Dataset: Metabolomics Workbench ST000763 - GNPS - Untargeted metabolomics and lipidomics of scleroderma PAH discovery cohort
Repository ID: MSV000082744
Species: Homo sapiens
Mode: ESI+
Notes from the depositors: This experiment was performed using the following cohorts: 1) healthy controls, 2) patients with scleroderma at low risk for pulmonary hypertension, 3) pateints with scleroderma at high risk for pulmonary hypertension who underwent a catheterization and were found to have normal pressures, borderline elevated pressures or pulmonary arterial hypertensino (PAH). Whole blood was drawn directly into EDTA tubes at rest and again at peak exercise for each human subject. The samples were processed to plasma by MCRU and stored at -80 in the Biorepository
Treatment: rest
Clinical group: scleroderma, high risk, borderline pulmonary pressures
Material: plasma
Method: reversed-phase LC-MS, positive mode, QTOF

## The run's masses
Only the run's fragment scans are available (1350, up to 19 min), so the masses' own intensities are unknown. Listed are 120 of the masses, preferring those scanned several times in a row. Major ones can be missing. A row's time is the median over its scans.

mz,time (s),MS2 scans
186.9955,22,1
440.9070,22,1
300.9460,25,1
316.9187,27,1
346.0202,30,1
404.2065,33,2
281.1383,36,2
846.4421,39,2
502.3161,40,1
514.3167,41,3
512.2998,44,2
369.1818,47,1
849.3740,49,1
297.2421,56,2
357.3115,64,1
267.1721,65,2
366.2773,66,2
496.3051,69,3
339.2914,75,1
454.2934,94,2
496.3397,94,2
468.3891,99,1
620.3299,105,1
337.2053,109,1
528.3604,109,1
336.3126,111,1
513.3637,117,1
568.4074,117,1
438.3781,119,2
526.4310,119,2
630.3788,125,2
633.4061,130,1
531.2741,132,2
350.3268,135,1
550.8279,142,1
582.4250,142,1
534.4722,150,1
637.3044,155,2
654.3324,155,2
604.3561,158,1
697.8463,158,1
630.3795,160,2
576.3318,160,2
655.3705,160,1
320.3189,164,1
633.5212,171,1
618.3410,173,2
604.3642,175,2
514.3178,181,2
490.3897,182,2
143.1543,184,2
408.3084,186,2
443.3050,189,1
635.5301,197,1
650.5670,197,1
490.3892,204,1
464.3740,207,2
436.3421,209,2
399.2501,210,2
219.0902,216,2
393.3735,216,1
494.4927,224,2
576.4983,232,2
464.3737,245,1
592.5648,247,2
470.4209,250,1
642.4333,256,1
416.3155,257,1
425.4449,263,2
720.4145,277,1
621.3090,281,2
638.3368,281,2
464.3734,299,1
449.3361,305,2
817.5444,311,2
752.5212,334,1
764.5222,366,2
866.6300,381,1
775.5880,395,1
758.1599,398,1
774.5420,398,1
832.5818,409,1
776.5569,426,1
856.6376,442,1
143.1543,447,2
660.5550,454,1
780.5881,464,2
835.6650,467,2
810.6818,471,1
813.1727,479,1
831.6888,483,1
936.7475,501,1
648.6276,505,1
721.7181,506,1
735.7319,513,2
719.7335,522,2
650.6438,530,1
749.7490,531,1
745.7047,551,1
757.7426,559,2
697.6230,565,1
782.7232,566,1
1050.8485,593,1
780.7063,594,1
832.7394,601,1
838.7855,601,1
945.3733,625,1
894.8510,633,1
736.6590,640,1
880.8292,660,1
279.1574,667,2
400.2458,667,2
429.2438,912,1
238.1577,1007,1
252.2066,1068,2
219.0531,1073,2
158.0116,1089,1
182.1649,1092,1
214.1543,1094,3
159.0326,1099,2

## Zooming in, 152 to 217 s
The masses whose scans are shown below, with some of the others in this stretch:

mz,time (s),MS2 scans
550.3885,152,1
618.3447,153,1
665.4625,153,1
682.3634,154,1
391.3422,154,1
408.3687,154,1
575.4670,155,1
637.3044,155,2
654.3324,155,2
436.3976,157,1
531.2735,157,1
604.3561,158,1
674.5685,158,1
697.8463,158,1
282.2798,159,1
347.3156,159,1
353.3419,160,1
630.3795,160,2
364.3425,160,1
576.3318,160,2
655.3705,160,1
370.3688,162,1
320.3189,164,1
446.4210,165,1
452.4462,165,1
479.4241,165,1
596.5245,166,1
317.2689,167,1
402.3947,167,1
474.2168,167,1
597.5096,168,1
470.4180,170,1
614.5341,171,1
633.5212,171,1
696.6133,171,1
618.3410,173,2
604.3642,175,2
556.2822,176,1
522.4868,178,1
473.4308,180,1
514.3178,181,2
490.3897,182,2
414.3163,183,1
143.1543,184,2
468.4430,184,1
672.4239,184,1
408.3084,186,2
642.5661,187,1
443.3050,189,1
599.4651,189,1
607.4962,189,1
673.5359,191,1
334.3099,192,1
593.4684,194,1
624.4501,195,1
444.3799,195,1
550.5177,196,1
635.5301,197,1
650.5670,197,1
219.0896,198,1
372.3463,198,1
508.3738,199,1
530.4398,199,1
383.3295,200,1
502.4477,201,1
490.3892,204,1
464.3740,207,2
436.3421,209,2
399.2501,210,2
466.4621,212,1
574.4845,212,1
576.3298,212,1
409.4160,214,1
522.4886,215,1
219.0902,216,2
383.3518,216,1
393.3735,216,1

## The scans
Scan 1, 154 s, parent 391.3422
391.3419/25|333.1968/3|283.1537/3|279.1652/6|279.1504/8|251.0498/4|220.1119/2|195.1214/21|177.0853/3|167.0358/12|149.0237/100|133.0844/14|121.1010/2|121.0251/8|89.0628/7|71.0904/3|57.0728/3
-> The ion is C22H47O5+. This scan alone may not settle the call.

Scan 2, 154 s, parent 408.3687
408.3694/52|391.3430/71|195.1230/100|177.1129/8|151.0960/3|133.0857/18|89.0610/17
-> [M+NH4]+ of C22H46O5; a weak lead is 2-[2-[2-(2-tetradecoxyethoxy)ethoxy]ethoxy]ethanol, CCCCCCCCCCCCCCOCCOCCOCCOCCO or something close to it.
Peaks: m/z 408.3694 C22H50NO5+ precursor | m/z 391.3430 C22H47O5+ | m/z 195.1230 C8H19O5+

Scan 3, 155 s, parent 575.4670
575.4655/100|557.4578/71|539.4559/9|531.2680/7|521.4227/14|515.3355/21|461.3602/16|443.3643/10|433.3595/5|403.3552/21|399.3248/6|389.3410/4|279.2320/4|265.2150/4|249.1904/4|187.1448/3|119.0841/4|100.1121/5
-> Best ion formula, uncertain: C36H63O5+.
Peaks: m/z 575.4655 C36H63O5+ precursor | m/z 557.4578 C36H61O4+ | m/z 521.4227 C32H57O5+ | m/z 461.3602 C29H49O4+ | m/z 403.3552 C27H47O2+ | m/z 399.3248 C27H43O2+ | m/z 389.3410 C26H45O2+ | m/z 279.2320 C18H31O2+ | m/z 265.2150 C17H29O2+

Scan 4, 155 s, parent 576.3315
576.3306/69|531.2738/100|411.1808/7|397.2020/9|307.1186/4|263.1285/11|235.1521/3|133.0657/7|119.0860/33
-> Neutral losses: C2H7N to 531.2738. By mass alone: 119.0860 C9H11+. Ranked ion formulas (unconfirmed): C35H46NO6+ 0.39.

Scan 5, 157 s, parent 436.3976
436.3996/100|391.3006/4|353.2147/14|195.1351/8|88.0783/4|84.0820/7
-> Best ion formula, uncertain: C24H54NO5+. This scan alone may not settle the call.

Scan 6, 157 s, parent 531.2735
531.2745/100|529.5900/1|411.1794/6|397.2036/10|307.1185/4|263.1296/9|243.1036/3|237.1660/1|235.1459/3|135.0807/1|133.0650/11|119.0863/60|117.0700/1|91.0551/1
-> Best ion formula, uncertain: C33H39O6+. This ion alone may not settle the call.
Peaks: m/z 531.2745 C33H39O6+ precursor | m/z 411.1794 C24H27O6+ | m/z 397.2036 C24H29O5+ | m/z 307.1185 C16H19O6+ | m/z 263.1296 C15H19O4+ | m/z 243.1036 C15H15O3+ | m/z 133.0650 C9H9O+ | m/z 119.0863 C9H11+

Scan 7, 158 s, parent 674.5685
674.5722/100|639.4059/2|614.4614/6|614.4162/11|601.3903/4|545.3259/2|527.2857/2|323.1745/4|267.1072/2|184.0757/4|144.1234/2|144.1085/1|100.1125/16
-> Best ion formula, uncertain: C42H76NO5+. This scan alone may not settle the call.

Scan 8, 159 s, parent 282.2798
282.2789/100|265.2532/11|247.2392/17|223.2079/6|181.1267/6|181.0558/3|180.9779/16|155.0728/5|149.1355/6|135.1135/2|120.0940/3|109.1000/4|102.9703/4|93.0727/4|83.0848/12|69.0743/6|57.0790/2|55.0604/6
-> The ion is C18H36NO+.

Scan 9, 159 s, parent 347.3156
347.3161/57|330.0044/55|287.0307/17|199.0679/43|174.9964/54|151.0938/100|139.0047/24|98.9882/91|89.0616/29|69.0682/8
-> The ion is C20H43O4+. This scan alone may not settle the call.

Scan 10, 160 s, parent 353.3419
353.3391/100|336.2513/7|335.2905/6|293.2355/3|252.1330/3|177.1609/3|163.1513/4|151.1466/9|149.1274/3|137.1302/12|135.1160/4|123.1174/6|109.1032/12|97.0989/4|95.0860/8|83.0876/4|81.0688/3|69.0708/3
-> By mass alone: 123.1174 C9H15+, 95.0860 C7H11+, 69.0708 C5H9+.

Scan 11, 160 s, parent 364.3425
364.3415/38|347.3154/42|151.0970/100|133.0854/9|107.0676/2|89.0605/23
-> Likely 2-[2-(2-tetradecoxyethoxy)ethoxy]ethanol, CCCCCCCCCCCCCCOCCOCCOCCO or a close isomer (C20H42O4, [M+NH4]+).
Peaks: m/z 364.3415 C20H46NO4+ precursor | m/z 347.3154 C20H43O4+ | m/z 151.0970 C6H15O4+

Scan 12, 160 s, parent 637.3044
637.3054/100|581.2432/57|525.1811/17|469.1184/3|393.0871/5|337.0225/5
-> Best ion formula, uncertain: C33H51O8P2+. This ion alone may not settle the call.
Peaks: m/z 637.3054 C33H51O8P2+ precursor | m/z 581.2432 C29H43O8P2+ | m/z 525.1811 C25H35O8P2+ | m/z 469.1184 C21H27O8P2+ | m/z 393.0871 C15H23O8P2+

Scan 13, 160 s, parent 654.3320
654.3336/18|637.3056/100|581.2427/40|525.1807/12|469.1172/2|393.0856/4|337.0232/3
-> Best ion formula, uncertain: C33H54NO8P2+.
Structure candidates for C33H50O8P2 [M+NH4]+, most likely first: 0.38 CC(C)(C)c1ccc(OP2(=O)OCC3(CO2)COP(=O)(Oc2ccc(C(C)(C)C)cc2C(C)(C)C)OC3)c(C(C)(C)C)c1 | 0.62 something else
Peaks: m/z 654.3336 C33H54NO8P2+ precursor | m/z 637.3056 C33H51O8P2+ | m/z 581.2427 C29H43O8P2+ | m/z 525.1807 C25H35O8P2+

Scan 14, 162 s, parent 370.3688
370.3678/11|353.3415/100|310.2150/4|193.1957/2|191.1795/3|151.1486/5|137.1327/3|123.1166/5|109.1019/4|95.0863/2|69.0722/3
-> C23H48NO2+; most likely C23H44O2 as [M+NH4]+. No structure assigned.
Peaks: m/z 370.3678 C23H48NO2+ precursor | m/z 353.3415 C23H45O2+ | m/z 151.1486 C11H19+ | m/z 123.1166 C9H15+ | m/z 109.1019 C8H13+

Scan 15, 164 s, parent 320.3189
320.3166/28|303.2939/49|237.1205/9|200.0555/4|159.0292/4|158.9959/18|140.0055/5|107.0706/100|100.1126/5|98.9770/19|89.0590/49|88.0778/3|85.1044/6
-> Neutral losses: NH3 to 303.2939. By mass alone: 107.0706 C4H11O3+, 89.0590 C4H9O2+. Commonly read as 89.0590 (polyethylene glycol unit), though other structures fit.

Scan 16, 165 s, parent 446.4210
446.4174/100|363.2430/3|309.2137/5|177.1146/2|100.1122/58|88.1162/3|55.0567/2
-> By mass alone: 100.1122 C6H14N+. Ranked ion formulas (unconfirmed): C26H56NO4+ 0.28.

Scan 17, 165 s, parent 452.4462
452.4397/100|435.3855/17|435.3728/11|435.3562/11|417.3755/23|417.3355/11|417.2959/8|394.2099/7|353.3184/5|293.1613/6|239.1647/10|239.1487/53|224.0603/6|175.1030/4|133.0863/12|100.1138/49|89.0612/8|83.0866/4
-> By mass alone: 83.0866 C6H11+.

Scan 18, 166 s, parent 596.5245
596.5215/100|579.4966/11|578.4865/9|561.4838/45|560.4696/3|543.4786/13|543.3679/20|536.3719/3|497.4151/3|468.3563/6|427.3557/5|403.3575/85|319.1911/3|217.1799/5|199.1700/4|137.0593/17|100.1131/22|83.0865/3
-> Best ion formula, uncertain: C36H70NO5+. This ion alone may not settle the call.

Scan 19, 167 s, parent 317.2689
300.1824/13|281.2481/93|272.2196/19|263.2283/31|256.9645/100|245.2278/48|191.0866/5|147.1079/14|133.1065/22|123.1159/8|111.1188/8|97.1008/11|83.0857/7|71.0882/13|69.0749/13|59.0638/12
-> C18H37O4+; most likely C18H36O4 as [M+H]+. No structure assigned.

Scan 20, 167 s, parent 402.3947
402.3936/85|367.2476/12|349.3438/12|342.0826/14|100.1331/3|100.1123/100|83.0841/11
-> Best ion formula, uncertain: C24H52NO3+. This scan alone may not settle the call.
Structure candidates, most likely first: 0.11 24-hydroxytetracosanoate, O=C(O)CCCCCCCCCCCCCCCCCCCCCCCO as [M+NH4]+ | 0.11 CC(C)CN(C)COC(C)CC(OC(C)(C)CCOC(C)C(C)C)C(C)(C)C as [M+H]+ | 0.05 5-hydroxytetracosanoic acid, CCCCCCCCCCCCCCCCCCCC(O)CCCC(=O)O as [M+NH4]+ | 0.03 hydroxytetracosanoate, CCCCCCCCCCCCCCCCCCCCCCC(O)C(=O)O as [M+NH4]+ | 0.70 something else
Peaks: m/z 402.3936 C24H52NO3+ precursor | m/z 100.1123 C6H14N+

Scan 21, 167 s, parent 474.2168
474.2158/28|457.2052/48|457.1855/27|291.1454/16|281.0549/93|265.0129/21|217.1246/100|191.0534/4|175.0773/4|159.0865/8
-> Likely siloxane background ion.

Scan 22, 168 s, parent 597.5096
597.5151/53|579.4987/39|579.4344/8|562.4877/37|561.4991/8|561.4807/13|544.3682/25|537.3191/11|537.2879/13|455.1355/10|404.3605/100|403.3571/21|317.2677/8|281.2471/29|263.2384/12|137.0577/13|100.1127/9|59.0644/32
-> Neutral losses: H2O to 579.4987. By mass alone: 100.1127 C6H14N+.

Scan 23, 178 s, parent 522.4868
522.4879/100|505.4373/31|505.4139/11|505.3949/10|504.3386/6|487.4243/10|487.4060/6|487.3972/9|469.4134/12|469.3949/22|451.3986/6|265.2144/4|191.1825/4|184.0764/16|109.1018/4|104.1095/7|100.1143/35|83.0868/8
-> By mass alone: 109.1018 C8H13+, 83.0868 C6H11+.

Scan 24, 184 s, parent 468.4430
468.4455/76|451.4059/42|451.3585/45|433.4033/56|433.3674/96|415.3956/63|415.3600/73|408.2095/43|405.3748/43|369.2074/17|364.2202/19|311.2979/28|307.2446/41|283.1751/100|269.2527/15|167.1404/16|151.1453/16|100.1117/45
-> By mass alone: 100.1117 C6H14N+.

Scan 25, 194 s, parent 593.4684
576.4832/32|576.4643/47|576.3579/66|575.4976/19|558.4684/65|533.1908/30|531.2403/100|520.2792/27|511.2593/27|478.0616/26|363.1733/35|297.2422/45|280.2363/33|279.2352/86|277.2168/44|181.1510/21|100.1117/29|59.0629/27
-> By mass alone: 100.1117 C6H14N+.

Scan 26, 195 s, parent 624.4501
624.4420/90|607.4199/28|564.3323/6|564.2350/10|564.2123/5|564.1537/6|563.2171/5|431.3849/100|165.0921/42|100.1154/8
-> Unassigned.

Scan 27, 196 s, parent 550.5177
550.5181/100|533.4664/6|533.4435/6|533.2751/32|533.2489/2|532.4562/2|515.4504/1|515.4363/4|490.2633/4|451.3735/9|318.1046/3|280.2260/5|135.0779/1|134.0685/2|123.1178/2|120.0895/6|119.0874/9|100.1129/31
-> By mass alone: 123.1178 C9H15+, 100.1129 C6H14N+.

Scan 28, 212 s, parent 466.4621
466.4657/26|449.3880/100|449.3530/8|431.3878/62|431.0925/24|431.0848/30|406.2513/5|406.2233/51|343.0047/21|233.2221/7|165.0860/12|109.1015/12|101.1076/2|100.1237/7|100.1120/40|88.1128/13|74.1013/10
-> By mass alone: 109.1015 C8H13+, 100.1120 C6H14N+, 88.1128 C5H14N+.

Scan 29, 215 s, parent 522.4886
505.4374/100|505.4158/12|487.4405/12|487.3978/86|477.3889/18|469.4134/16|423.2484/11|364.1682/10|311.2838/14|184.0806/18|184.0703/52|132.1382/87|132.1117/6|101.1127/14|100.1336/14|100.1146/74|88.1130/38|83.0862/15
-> By mass alone: 132.1382 C7H18NO+, 88.1130 C5H14N+, 83.0862 C6H11+.

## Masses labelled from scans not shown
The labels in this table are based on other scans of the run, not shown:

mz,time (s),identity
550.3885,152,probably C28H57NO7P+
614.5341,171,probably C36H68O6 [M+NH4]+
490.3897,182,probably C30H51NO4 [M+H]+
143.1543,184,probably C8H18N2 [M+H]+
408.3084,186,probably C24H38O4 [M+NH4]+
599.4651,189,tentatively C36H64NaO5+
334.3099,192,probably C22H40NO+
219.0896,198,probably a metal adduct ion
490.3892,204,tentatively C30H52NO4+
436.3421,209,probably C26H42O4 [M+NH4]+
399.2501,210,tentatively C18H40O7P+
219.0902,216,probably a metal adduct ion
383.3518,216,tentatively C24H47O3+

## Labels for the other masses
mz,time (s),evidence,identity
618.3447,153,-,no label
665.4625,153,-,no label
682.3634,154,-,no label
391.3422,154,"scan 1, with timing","probably [M+H]+ of the molecule that gives 408.3687 (C22H46O5), usually a lab contaminant"
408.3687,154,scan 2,"tentatively 2-[2-[2-(2-tetradecoxyethoxy)ethoxy]ethoxy]ethanol or an isomer, C22H46O5 [M+NH4]+, usually a lab contaminant"
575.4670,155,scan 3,tentatively C36H63O5+
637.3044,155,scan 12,tentatively C33H51O8P2+
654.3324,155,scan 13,tentatively C33H54NO8P2+
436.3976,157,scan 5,tentatively C24H54NO5+
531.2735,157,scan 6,tentatively C33H39O6+
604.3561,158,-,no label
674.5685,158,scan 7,tentatively C42H76NO5+
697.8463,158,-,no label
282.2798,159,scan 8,probably C18H36NO+
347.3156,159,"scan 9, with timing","probably [M+H]+ of the molecule that gives 364.3425 (likely 2-[2-(2-tetradecoxyethoxy)ethoxy]ethanol or an isomer), usually a lab contaminant"
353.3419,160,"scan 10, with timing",probably [M+H]+ of the molecule that gives 370.3688 (C23H44O2)
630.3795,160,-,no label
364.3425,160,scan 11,"likely 2-[2-(2-tetradecoxyethoxy)ethoxy]ethanol or an isomer, C20H42O4 [M+NH4]+, usually a lab contaminant"
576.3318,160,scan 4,no label
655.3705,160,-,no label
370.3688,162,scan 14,probably C23H44O2 [M+NH4]+
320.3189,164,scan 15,no label
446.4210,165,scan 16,no label
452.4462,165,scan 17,no label
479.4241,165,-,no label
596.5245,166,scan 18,tentatively C36H70NO5+
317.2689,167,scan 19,probably C18H36O4 [M+H]+
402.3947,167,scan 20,tentatively C24H52NO3+
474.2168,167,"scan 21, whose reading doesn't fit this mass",no label
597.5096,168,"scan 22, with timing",probably [M+H]+ of the molecule that gives 614.5341 (C36H68O6)
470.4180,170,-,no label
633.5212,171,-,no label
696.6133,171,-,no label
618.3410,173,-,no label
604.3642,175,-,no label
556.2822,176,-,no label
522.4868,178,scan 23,no label
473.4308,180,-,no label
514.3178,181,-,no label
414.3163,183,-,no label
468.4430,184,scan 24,no label
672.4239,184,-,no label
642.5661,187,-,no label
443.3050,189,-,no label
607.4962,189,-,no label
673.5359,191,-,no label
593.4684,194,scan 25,no label
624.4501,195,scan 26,no label
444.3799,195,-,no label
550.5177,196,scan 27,no label
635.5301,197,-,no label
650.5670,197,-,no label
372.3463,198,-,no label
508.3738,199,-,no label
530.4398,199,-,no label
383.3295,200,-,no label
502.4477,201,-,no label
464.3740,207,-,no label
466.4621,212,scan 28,no label
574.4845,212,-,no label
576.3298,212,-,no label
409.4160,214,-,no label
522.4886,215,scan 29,no label
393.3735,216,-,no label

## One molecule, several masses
- At 154 s, 2 masses probably come from one molecule, tentatively 2-[2-[2-(2-tetradecoxyethoxy)ethoxy]ethoxy]ethanol or an isomer (C22H46O5), usually a lab contaminant: 408.3687 [M+NH4]+ and 391.3422 [M+H]+.
- At 160 s, 2 masses probably come from one molecule, likely 2-[2-(2-tetradecoxyethoxy)ethoxy]ethanol or an isomer (C20H42O4), usually a lab contaminant: 364.3425 [M+NH4]+ and 347.3156 [M+H]+.
- At 162 s, 2 masses probably come from one molecule, C23H44O2: 370.3688 [M+NH4]+ and 353.3419 [M+H]+.
- At 171 s, 2 masses probably come from one molecule, C36H68O6: 614.5341 [M+NH4]+ and 597.5096 [M+H]+.